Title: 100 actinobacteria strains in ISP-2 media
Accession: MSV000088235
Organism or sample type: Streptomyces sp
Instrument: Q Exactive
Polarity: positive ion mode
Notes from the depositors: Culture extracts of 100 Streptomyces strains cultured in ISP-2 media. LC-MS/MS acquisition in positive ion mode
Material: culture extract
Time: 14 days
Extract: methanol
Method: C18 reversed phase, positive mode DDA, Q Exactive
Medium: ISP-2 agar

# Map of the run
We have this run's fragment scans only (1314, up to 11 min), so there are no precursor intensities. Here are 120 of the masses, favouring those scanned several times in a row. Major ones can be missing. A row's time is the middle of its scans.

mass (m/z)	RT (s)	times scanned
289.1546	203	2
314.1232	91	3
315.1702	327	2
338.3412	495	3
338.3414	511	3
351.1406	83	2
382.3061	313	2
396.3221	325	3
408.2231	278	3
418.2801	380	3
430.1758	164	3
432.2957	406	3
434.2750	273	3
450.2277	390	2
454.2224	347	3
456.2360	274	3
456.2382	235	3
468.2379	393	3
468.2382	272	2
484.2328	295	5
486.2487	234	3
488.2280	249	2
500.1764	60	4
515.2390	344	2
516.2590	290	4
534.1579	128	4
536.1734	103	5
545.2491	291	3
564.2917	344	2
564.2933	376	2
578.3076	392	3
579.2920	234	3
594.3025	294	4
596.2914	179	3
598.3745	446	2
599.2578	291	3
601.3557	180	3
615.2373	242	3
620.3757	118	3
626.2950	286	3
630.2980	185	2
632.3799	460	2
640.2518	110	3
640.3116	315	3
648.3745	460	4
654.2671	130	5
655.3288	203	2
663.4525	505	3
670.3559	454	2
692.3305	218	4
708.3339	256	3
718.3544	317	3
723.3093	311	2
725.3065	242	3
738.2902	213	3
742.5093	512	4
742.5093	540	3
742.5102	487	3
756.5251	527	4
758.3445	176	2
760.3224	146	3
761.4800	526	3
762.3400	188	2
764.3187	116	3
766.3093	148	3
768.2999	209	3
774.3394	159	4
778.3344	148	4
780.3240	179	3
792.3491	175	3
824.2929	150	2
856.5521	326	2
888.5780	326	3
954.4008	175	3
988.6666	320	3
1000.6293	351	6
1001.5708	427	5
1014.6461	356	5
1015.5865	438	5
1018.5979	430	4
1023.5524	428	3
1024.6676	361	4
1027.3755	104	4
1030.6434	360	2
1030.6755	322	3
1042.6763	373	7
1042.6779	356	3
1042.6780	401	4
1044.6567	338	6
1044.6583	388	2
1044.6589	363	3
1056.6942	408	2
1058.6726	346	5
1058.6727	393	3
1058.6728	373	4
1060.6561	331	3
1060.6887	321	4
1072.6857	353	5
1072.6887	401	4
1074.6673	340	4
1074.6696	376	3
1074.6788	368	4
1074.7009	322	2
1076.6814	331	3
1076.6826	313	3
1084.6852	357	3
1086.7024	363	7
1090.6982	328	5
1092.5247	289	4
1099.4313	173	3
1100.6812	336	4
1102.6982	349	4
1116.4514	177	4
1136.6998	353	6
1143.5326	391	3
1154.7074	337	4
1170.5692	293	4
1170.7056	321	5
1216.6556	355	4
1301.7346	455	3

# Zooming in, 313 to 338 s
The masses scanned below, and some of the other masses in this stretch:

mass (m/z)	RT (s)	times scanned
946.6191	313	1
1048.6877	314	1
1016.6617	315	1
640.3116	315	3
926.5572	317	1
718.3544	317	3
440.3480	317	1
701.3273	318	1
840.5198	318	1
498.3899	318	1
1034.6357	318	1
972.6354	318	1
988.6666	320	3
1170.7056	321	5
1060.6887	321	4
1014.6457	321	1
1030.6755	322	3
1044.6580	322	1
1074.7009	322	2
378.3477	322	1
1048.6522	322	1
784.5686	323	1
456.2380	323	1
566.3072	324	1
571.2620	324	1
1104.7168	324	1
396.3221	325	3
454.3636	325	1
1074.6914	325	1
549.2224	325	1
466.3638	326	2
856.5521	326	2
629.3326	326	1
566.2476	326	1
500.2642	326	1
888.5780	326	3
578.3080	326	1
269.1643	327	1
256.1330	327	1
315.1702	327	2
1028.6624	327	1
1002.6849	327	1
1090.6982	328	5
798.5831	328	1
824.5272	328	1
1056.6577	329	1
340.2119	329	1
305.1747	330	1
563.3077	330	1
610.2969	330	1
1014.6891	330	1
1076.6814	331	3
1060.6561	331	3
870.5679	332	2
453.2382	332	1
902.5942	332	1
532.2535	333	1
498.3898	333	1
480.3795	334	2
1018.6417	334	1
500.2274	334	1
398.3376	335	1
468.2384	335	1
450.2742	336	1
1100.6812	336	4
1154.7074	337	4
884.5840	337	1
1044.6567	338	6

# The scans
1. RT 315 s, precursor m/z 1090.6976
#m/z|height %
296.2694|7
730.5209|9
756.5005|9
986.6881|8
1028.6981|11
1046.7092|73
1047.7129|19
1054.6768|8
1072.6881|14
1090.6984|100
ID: Ion C55H100N3O18+, likely [M+H]+ of C55H99N3O18; structure open.
Peaks: m/z 296.2694 C17H34N3O+; m/z 730.5209 C38H72N3O10+; m/z 756.5005 C39H70N3O11+; m/z 986.6881 C52H96N3O14+; m/z 1028.6981 C54H98N3O15+ (loss of CH2O3); m/z 1046.7092 C54H100N3O16+ (loss of CO2); m/z 1054.6768 C55H96N3O16+ (loss of 2 H2O); m/z 1072.6881 C55H98N3O17+ (loss of H2O); m/z 1090.6984 C55H100N3O18+ precursor

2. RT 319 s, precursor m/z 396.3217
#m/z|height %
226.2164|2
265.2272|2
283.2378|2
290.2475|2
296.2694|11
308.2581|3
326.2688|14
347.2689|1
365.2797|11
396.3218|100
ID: Ion C22H42N3O3+, likely [M+H]+ of C22H41N3O3; structure open.
Peaks: m/z 226.2164 C14H28NO+; m/z 265.2272 C16H29N2O+; m/z 283.2378 C16H31N2O2+; m/z 290.2475 C19H32NO+; m/z 296.2694 C17H34N3O+; m/z 308.2581 C19H34NO2+ (loss of C3H8N2O); m/z 326.2688 C19H36NO3+ (loss of C3H6N2); m/z 347.2689 C21H35N2O2+; m/z 365.2797 C21H37N2O3+ (loss of CH5N); m/z 396.3218 C22H42N3O3+ precursor

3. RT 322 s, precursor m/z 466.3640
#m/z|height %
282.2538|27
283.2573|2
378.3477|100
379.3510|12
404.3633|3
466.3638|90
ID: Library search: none. Tentative formulas, best first: C26H48N3O4+ 0.35.

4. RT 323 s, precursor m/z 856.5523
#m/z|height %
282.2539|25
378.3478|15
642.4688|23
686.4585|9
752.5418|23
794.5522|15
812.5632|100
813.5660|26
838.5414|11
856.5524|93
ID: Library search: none. No confident formula. Mass differences fit H2O to 838.5414, CO2 to 812.5632.

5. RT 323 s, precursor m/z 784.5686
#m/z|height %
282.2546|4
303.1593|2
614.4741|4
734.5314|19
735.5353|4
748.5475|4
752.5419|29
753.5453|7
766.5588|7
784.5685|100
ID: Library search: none. No confident formula. Mass differences fit H2O to 766.5588, CH4O to 752.5419, 2 H2O to 748.5475.

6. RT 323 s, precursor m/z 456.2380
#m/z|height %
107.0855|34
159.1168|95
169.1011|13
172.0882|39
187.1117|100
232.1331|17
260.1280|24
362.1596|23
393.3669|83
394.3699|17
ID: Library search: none. No confident formula. Small ions: 169.1011 C13H13+, 159.1168 C12H15+, 107.0855 C8H11+.

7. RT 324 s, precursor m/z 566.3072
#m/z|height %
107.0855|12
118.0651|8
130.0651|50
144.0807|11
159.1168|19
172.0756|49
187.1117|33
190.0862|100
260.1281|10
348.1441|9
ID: Ion C28H44N3O9+, likely [M+NH4]+ of C28H40N2O9; structure open. Another ion of the same compound would help confirm this.
Peaks: m/z 107.0855 C8H11+; m/z 118.0651 C8H8N+; m/z 130.0651 C9H8N+; m/z 144.0807 C10H10N+; m/z 159.1168 C12H15+; m/z 172.0756 C11H10NO+; m/z 187.1117 C13H15O+; m/z 190.0862 C11H12NO2+; m/z 260.1281 C15H18NO3+; m/z 348.1441 C18H22NO6+

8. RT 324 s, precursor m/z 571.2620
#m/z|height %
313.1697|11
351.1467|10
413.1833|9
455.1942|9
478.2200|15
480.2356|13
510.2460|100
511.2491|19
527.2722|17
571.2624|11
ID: Appears at about the same time as scan 7, and the two masses fit one molecule, C28H40N2O9, as [M+NH4]+ there and [M+Na]+ here. That would make the ion C28H40N2NaO9+.
Peaks: m/z 313.1697 C22H21N2+; m/z 510.2460 C27H37NNaO7+ (loss of CH3NO2); m/z 527.2722 C27H40N2NaO7+ (loss of CO2); m/z 571.2624 C28H40N2NaO9+ precursor

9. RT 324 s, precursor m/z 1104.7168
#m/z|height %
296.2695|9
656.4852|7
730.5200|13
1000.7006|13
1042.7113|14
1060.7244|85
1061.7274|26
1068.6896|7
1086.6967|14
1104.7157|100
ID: Ion C56H102N3O18+, likely [M+H]+ of C56H101N3O18; structure open.
Possible structures for C56H101N3O18 [M+H]+ (probability): Polaramycin B, CNC(=N)NCCCCCCCCC(C)C1OC(=O)C(C)=CCCC(C)C(O)CC(O)C(C)C(O)CCC(C)C(O)CC2(O)OC(CC(OC(=O)CC(=O)O)CC(O)CC(O)CC(O)C(C)C(O)C=CC1C)CC(O)C2O (20%); not listed (80%)
Peaks: m/z 296.2695 C17H34N3O+; m/z 730.5200 C38H72N3O10+; m/z 1000.7006 C53H98N3O14+; m/z 1042.7113 C55H100N3O15+ (loss of CH2O3); m/z 1060.7244 C55H102N3O16+ (loss of CO2); m/z 1068.6896 C56H98N3O16+ (loss of 2 H2O); m/z 1104.7157 C56H102N3O18+ precursor

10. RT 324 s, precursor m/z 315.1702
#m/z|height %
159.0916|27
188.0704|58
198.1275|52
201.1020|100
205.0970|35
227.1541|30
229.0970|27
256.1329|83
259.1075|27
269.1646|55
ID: The ion is C18H23N2O3+.
Peaks: m/z 159.0916 C10H11N2+; m/z 188.0704 C11H10NO2+; m/z 198.1275 C14H16N+; m/z 201.1020 C12H13N2O+; m/z 205.0970 C11H13N2O2+; m/z 227.1541 C15H19N2+ (loss of C3H4O3); m/z 229.0970 C13H13N2O2+ (loss of C5H10O); m/z 256.1329 C16H18NO2+ (loss of C2H5NO); m/z 259.1075 C14H15N2O3+ (loss of C4H8); m/z 269.1646 C17H21N2O+ (loss of CH2O2)

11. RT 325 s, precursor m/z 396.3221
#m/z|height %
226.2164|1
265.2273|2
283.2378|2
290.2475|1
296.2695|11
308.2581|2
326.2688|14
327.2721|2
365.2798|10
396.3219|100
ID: Ion C22H42N3O3+, likely [M+H]+ of C22H41N3O3; structure open.
Peaks: m/z 226.2164 C14H28NO+; m/z 265.2273 C16H29N2O+; m/z 283.2378 C16H31N2O2+; m/z 290.2475 C19H32NO+; m/z 296.2695 C17H34N3O+; m/z 308.2581 C19H34NO2+ (loss of C3H8N2O); m/z 326.2688 C19H36NO3+ (loss of C3H6N2); m/z 365.2798 C21H37N2O3+ (loss of CH5N); m/z 396.3219 C22H42N3O3+ precursor

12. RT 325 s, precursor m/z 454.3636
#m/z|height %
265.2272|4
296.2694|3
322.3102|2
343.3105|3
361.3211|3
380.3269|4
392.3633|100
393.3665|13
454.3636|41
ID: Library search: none. Tentative formulas, best first: C25H48N3O4+ 0.41.

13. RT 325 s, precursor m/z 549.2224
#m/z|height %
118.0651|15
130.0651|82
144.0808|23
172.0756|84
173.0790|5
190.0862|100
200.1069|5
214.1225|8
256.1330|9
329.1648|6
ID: Best ion formula, uncertain: C28H34N2NaO8+. Another ion of the same compound would help confirm this.
Peaks: m/z 118.0651 C8H8N+; m/z 130.0651 C9H8N+; m/z 144.0808 C10H10N+; m/z 172.0756 C11H10NO+; m/z 190.0862 C11H12NO2+; m/z 200.1069 C13H14NO+; m/z 214.1225 C14H16NO+; m/z 256.1330 C16H18NO2+; m/z 329.1648 C22H21N2O+

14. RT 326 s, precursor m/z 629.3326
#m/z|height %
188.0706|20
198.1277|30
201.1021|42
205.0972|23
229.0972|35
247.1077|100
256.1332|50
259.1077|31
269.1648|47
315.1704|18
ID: Ion C36H45N4O6+, likely [2M+H]+ of C18H22N2O3; structure open. Another ion of the same compound would help confirm this.
Peaks: m/z 188.0706 C11H10NO2+; m/z 198.1277 C14H16N+; m/z 201.1021 C12H13N2O+; m/z 205.0972 C11H13N2O2+; m/z 229.0972 C13H13N2O2+; m/z 247.1077 C13H15N2O3+; m/z 256.1332 C16H18NO2+; m/z 259.1077 C14H15N2O3+; m/z 269.1648 C17H21N2O+; m/z 315.1704 C18H23N2O3+

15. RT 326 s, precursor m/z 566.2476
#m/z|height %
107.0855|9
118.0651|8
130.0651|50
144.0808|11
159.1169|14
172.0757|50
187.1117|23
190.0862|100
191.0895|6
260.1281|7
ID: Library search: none. No confident formula. Small ions: 159.1169 C12H15+, 144.0808 C10H10N+, 130.0651 C9H8N+, 118.0651 C8H8N+, 107.0855 C8H11+. Possible markers: 130.0651 (indole methylene).

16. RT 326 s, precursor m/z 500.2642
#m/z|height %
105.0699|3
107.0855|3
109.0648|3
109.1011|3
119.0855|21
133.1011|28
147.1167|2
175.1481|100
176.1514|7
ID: Best ion formula, uncertain: C28H38NO7+. Another ion of the same compound would help confirm this.
Peaks: m/z 119.0855 C9H11+; m/z 133.1011 C10H13+; m/z 175.1481 C13H19+

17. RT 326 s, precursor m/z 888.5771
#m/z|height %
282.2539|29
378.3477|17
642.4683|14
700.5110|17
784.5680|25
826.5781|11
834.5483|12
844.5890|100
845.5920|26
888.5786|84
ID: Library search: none. No confident formula. Mass differences fit CO2 to 844.5890, 3 H2O to 834.5483.

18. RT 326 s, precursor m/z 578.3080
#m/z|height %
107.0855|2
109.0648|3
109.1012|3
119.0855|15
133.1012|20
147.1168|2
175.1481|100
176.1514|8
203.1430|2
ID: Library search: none. Tentative formulas, best first: C29H44N3O9+ 0.10. Small ions: 133.1012 C10H13+, 119.0855 C9H11+.

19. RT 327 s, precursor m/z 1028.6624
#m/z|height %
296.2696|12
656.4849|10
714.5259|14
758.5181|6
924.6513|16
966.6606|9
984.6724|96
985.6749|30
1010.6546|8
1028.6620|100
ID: Best ion formula, uncertain: C53H94N3O16+.
Peaks: m/z 296.2696 C17H34N3O+; m/z 714.5259 C38H72N3O9+; m/z 924.6513 C50H90N3O12+; m/z 966.6606 C52H92N3O13+ (loss of CH2O3); m/z 984.6724 C52H94N3O14+ (loss of CO2); m/z 1010.6546 C53H92N3O15+ (loss of H2O); m/z 1028.6620 C53H94N3O16+ precursor

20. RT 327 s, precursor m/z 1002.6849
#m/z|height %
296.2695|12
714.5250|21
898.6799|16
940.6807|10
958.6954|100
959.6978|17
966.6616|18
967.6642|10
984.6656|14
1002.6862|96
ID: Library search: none. No confident formula. Mass differences fit 2 H2O to 966.6616, CO2 to 958.6954.

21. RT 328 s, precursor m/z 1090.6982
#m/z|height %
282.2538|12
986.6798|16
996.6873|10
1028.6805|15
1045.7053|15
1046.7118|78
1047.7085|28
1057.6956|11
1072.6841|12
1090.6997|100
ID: Ion C55H100N3O18+, likely [M+H]+ of C55H99N3O18; structure open.
Possible structures for C55H99N3O18 [M+H]+ (probability): Polaramycin A, CC1=CCCC(C)C(O)CC(O)C(C)C(O)CCC(C)C(O)CC2(O)OC(CC(OC(=O)CC(=O)O)CC(O)CC(O)CC(O)C(C)C(O)C=CC(C)C(C(C)CCCCCCCCN=C(N)N)OC1=O)CC(O)C2O (38%); not listed (62%)
Peaks: m/z 282.2538 C16H32N3O+; m/z 986.6798 C53H96NO15+; m/z 996.6873 C51H98NO17+ (loss of C4H2N2O); m/z 1045.7053 C54H99N3O16+•; m/z 1046.7118 C54H100N3O16+ (loss of CO2); m/z 1072.6841 C55H98N3O17+ (loss of H2O); m/z 1090.6997 C55H100N3O18+ precursor

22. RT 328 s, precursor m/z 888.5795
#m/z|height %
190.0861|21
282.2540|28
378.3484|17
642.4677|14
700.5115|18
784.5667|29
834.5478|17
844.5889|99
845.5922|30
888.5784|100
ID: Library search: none. No confident formula. Mass differences fit CO2 to 844.5889, 3 H2O to 834.5478.

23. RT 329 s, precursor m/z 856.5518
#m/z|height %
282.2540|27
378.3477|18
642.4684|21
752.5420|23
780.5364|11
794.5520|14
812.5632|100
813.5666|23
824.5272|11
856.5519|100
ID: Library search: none. No confident formula. Mass differences fit CH4O to 824.5272, CO2 to 812.5632.

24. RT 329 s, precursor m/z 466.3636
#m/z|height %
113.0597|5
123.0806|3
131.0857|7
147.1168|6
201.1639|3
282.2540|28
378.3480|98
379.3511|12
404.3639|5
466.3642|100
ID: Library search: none. Tentative formulas, best first: C26H48N3O4+ 0.45. Small ions: 147.1168 C11H15+, 131.0857 C10H11+.

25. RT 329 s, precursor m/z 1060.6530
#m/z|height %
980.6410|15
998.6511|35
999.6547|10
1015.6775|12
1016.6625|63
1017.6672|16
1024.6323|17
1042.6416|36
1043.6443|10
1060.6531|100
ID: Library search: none. No confident formula. Mass differences fit H2O to 1042.6416, 2 H2O to 1024.6323, CO2 to 1016.6625.

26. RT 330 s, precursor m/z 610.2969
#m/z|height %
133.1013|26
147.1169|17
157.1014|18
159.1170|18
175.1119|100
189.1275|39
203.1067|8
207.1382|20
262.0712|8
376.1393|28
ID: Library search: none. Tentative formulas, best first: C29H44N3O11+ 0.12. Small ions: 159.1170 C12H15+, 157.1014 C12H13+, 147.1169 C11H15+, 133.1013 C10H13+.

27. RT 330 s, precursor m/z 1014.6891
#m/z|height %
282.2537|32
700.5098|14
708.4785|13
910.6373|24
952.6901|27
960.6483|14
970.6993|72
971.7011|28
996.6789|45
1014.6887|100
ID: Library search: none. No confident formula. Mass differences fit H2O to 996.6789, CO2 to 970.6993.

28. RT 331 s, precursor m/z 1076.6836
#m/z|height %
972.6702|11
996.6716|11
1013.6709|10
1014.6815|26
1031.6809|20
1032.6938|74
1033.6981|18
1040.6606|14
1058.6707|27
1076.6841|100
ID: Best ion formula, uncertain: C54H98N3O18+.
Peaks: m/z 972.6702 C51H94N3O14+; m/z 996.6716 C53H94N3O14+ (loss of CH4O4); m/z 1014.6815 C53H96N3O15+ (loss of CH2O3); m/z 1031.6809 C53H97N3O16+•; m/z 1032.6938 C53H98N3O16+ (loss of CO2); m/z 1040.6606 C54H94N3O16+ (loss of 2 H2O); m/z 1058.6707 C54H96N3O17+ (loss of H2O); m/z 1076.6841 C54H98N3O18+ precursor

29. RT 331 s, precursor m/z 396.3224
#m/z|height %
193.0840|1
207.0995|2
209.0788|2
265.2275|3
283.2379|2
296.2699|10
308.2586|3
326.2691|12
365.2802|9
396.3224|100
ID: Ion C22H42N3O3+, likely [M+H]+ of C22H41N3O3; structure open.
Peaks: m/z 265.2275 C16H29N2O+; m/z 283.2379 C16H31N2O2+; m/z 296.2699 C17H34N3O+; m/z 308.2586 C19H34NO2+ (loss of C3H8N2O); m/z 326.2691 C19H36NO3+ (loss of C3H6N2); m/z 365.2802 C21H37N2O3+ (loss of CH5N); m/z 396.3224 C22H42N3O3+ precursor

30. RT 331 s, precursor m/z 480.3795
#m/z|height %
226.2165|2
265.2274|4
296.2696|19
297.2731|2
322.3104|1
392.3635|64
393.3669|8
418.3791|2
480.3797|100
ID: Best ion formula, uncertain: C27H50N3O4+.
Peaks: m/z 265.2274 C16H29N2O+; m/z 296.2696 C17H34N3O+; m/z 392.3635 C24H46N3O+ (loss of C3H4O3); m/z 480.3797 C27H50N3O4+ precursor

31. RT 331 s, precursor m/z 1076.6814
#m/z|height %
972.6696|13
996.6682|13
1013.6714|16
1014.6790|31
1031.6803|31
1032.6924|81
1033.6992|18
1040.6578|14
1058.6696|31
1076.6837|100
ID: Best ion formula, uncertain: C54H98N3O18+.
Peaks: m/z 972.6696 C51H94N3O14+; m/z 996.6682 C53H94N3O14+ (loss of CH4O4); m/z 1014.6790 C53H96N3O15+ (loss of CH2O3); m/z 1032.6924 C53H98N3O16+ (loss of CO2); m/z 1040.6578 C54H94N3O16+ (loss of 2 H2O); m/z 1058.6696 C54H96N3O17+ (loss of H2O); m/z 1076.6837 C54H98N3O18+ precursor

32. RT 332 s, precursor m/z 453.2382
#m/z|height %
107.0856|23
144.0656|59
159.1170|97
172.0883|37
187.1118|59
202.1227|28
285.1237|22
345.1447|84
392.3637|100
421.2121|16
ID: The ion is C26H33N2O5+.
Peaks: m/z 107.0856 C8H11+; m/z 144.0656 C6H10NO3+; m/z 159.1170 C12H15+; m/z 172.0883 C12H12O+•; m/z 187.1118 C13H15O+; m/z 202.1227 C13H16NO+; m/z 285.1237 C16H17N2O3+; m/z 345.1447 C18H21N2O5+; m/z 421.2121 C25H29N2O4+ (loss of CH4O)

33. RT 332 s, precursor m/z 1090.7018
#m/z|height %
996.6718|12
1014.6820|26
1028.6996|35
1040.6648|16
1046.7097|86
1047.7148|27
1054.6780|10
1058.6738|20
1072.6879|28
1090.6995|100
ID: Ion C55H100N3O18+, likely [M+H]+ of C55H99N3O18; structure open.
Peaks: m/z 996.6718 C53H94N3O14+ (loss of C2H6O4); m/z 1014.6820 C53H96N3O15+ (loss of C2H4O3); m/z 1028.6996 C54H98N3O15+ (loss of CH2O3); m/z 1040.6648 C54H94N3O16+; m/z 1046.7097 C54H100N3O16+ (loss of CO2); m/z 1054.6780 C55H96N3O16+ (loss of 2 H2O); m/z 1058.6738 C54H96N3O17+ (loss of CH4O); m/z 1072.6879 C55H98N3O17+ (loss of H2O); m/z 1090.6995 C55H100N3O18+ precursor

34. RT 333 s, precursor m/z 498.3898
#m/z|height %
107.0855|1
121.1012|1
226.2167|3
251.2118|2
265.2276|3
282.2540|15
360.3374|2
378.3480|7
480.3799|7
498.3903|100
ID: Best ion formula, uncertain: C27H52N3O5+.
Peaks: m/z 107.0855 C8H11+; m/z 121.1012 C9H13+; m/z 226.2167 C14H28NO+; m/z 251.2118 C15H27N2O+; m/z 265.2276 C16H29N2O+; m/z 282.2540 C16H32N3O+; m/z 360.3374 C23H42N3+; m/z 378.3480 C23H44N3O+; m/z 480.3799 C27H50N3O4+ (loss of H2O); m/z 498.3903 C27H52N3O5+ precursor

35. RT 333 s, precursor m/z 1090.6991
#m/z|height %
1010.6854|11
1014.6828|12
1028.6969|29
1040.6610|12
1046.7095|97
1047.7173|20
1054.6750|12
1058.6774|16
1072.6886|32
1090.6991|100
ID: Ion C55H100N3O18+, likely [M+H]+ of C55H99N3O18; structure open.
Peaks: m/z 1010.6854 C54H96N3O14+ (loss of CH4O4); m/z 1014.6828 C53H96N3O15+ (loss of C2H4O3); m/z 1028.6969 C54H98N3O15+ (loss of CH2O3); m/z 1040.6610 C54H94N3O16+; m/z 1046.7095 C54H100N3O16+ (loss of CO2); m/z 1054.6750 C55H96N3O16+ (loss of 2 H2O); m/z 1058.6774 C54H96N3O17+ (loss of CH4O); m/z 1072.6886 C55H98N3O17+ (loss of H2O); m/z 1090.6991 C55H100N3O18+ precursor

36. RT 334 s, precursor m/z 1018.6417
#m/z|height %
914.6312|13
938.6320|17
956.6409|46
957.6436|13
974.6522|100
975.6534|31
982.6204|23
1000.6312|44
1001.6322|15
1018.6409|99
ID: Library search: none. No confident formula. Mass differences fit H2O to 1000.6312, 2 H2O to 982.6204, CO2 to 974.6522.

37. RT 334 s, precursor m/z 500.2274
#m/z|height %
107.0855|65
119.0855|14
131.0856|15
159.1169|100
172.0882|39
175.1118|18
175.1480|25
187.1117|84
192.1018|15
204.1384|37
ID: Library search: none. Tentative formulas, best first: C27H34NO8+ 0.72. If C27H34NO8+: fragment formulas: 204.1384 C13H18NO+, 192.1018 C11H14NO2+, 187.1117 C13H15O+, 175.1480 C13H19+, 175.1118 C12H15O+, 159.1169 C12H15+, 131.0856 C10H11+, 119.0855 C9H11+, 107.0855 C8H11+.

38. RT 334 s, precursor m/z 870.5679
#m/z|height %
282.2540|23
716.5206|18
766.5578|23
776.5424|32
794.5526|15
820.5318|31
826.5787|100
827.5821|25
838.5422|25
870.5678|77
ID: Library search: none. No confident formula. Mass differences fit CH4O to 838.5422, CO2 to 826.5787.

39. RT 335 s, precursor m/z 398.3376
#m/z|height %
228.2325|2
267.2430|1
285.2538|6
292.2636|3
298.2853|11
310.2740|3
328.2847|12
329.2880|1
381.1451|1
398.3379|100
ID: Ion C22H44N3O3+, likely [M+H]+ of C22H43N3O3; structure open.
Peaks: m/z 228.2325 C14H30NO+; m/z 267.2430 C16H31N2O+; m/z 285.2538 C16H33N2O2+; m/z 292.2636 C19H34NO+; m/z 298.2853 C17H36N3O+; m/z 310.2740 C19H36NO2+ (loss of C3H8N2O); m/z 328.2847 C19H38NO3+ (loss of C3H6N2); m/z 398.3379 C22H44N3O3+ precursor

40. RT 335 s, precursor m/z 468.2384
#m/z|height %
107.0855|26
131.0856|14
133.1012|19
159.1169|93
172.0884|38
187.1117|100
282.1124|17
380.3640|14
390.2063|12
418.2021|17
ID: Best ion formula, uncertain: C27H34NO6+.
Peaks: m/z 107.0855 C8H11+; m/z 131.0856 C10H11+; m/z 133.1012 C10H13+; m/z 159.1169 C12H15+; m/z 172.0884 C12H12O+•; m/z 187.1117 C13H15O+; m/z 282.1124 C17H16NO3+; m/z 390.2063 C25H28NO3+ (loss of C2H6O3); m/z 418.2021 C26H28NO4+

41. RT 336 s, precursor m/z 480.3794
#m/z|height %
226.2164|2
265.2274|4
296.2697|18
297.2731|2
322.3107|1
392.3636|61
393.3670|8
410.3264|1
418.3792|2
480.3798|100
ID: Best ion formula, uncertain: C27H50N3O4+.
Peaks: m/z 265.2274 C16H29N2O+; m/z 296.2697 C17H34N3O+; m/z 392.3636 C24H46N3O+ (loss of C3H4O3); m/z 480.3798 C27H50N3O4+ precursor

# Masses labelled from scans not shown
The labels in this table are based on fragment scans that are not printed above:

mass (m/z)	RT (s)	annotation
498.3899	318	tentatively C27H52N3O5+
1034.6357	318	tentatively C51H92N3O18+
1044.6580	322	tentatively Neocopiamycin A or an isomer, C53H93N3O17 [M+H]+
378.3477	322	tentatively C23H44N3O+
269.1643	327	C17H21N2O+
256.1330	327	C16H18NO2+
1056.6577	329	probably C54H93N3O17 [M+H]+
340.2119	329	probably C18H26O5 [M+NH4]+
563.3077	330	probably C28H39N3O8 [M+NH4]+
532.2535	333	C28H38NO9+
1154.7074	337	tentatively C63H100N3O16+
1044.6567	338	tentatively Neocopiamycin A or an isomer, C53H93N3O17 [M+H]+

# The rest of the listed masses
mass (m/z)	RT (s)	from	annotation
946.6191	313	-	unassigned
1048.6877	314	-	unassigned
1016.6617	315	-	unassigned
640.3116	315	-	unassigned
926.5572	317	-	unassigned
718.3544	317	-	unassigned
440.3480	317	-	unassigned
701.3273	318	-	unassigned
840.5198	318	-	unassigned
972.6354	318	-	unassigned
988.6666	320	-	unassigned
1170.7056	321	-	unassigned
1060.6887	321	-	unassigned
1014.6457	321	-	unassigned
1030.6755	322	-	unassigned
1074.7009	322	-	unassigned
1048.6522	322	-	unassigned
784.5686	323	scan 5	unassigned
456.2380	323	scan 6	unassigned
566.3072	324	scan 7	probably C28H40N2O9 [M+NH4]+
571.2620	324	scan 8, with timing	probably [M+Na]+ of the molecule that gives 566.3072 (C28H40N2O9)
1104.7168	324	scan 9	probably C56H101N3O18 [M+H]+
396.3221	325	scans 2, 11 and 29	probably C22H41N3O3 [M+H]+
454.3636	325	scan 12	unassigned
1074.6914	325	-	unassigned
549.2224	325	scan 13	tentatively C28H34N2NaO8+
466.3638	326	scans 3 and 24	unassigned
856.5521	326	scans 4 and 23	unassigned
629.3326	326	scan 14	probably C18H22N2O3 [2M+H]+
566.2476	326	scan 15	unassigned
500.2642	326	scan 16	tentatively C28H38NO7+
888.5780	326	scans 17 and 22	unassigned
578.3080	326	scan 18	unassigned
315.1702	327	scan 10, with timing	probably [M+H]+ of the molecule that gives 629.3326 (C18H22N2O3)
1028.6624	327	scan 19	tentatively C53H94N3O16+
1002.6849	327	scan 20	unassigned
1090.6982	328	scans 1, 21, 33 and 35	probably C55H99N3O18 [M+H]+
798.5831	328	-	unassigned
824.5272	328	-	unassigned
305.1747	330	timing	probably [M+H-H2O]+ of the molecule that gives 340.2119 (C18H26O5)
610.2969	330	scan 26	unassigned
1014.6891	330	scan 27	unassigned
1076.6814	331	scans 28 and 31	tentatively C54H98N3O18+
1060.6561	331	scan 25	unassigned
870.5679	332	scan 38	unassigned
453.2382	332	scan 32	C26H33N2O5+
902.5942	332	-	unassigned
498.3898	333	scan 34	tentatively C27H52N3O5+
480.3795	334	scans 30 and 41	tentatively C27H50N3O4+
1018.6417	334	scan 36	unassigned
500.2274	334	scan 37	unassigned
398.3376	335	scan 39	probably C22H43N3O3 [M+H]+
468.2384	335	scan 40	tentatively C27H34NO6+
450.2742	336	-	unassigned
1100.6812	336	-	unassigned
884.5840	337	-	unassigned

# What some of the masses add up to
- At 324 s, 2 masses probably come from one molecule, C28H40N2O9: 566.3072 [M+NH4]+ and 571.2620 [M+Na]+.
- At 326 s, 2 masses probably come from one molecule, C18H22N2O3: 629.3326 [2M+H]+ and 315.1702 [M+H]+.
- At 329 s, 2 masses probably come from one molecule, C18H26O5: 340.2119 [M+NH4]+ and 305.1747 [M+H-H2O]+.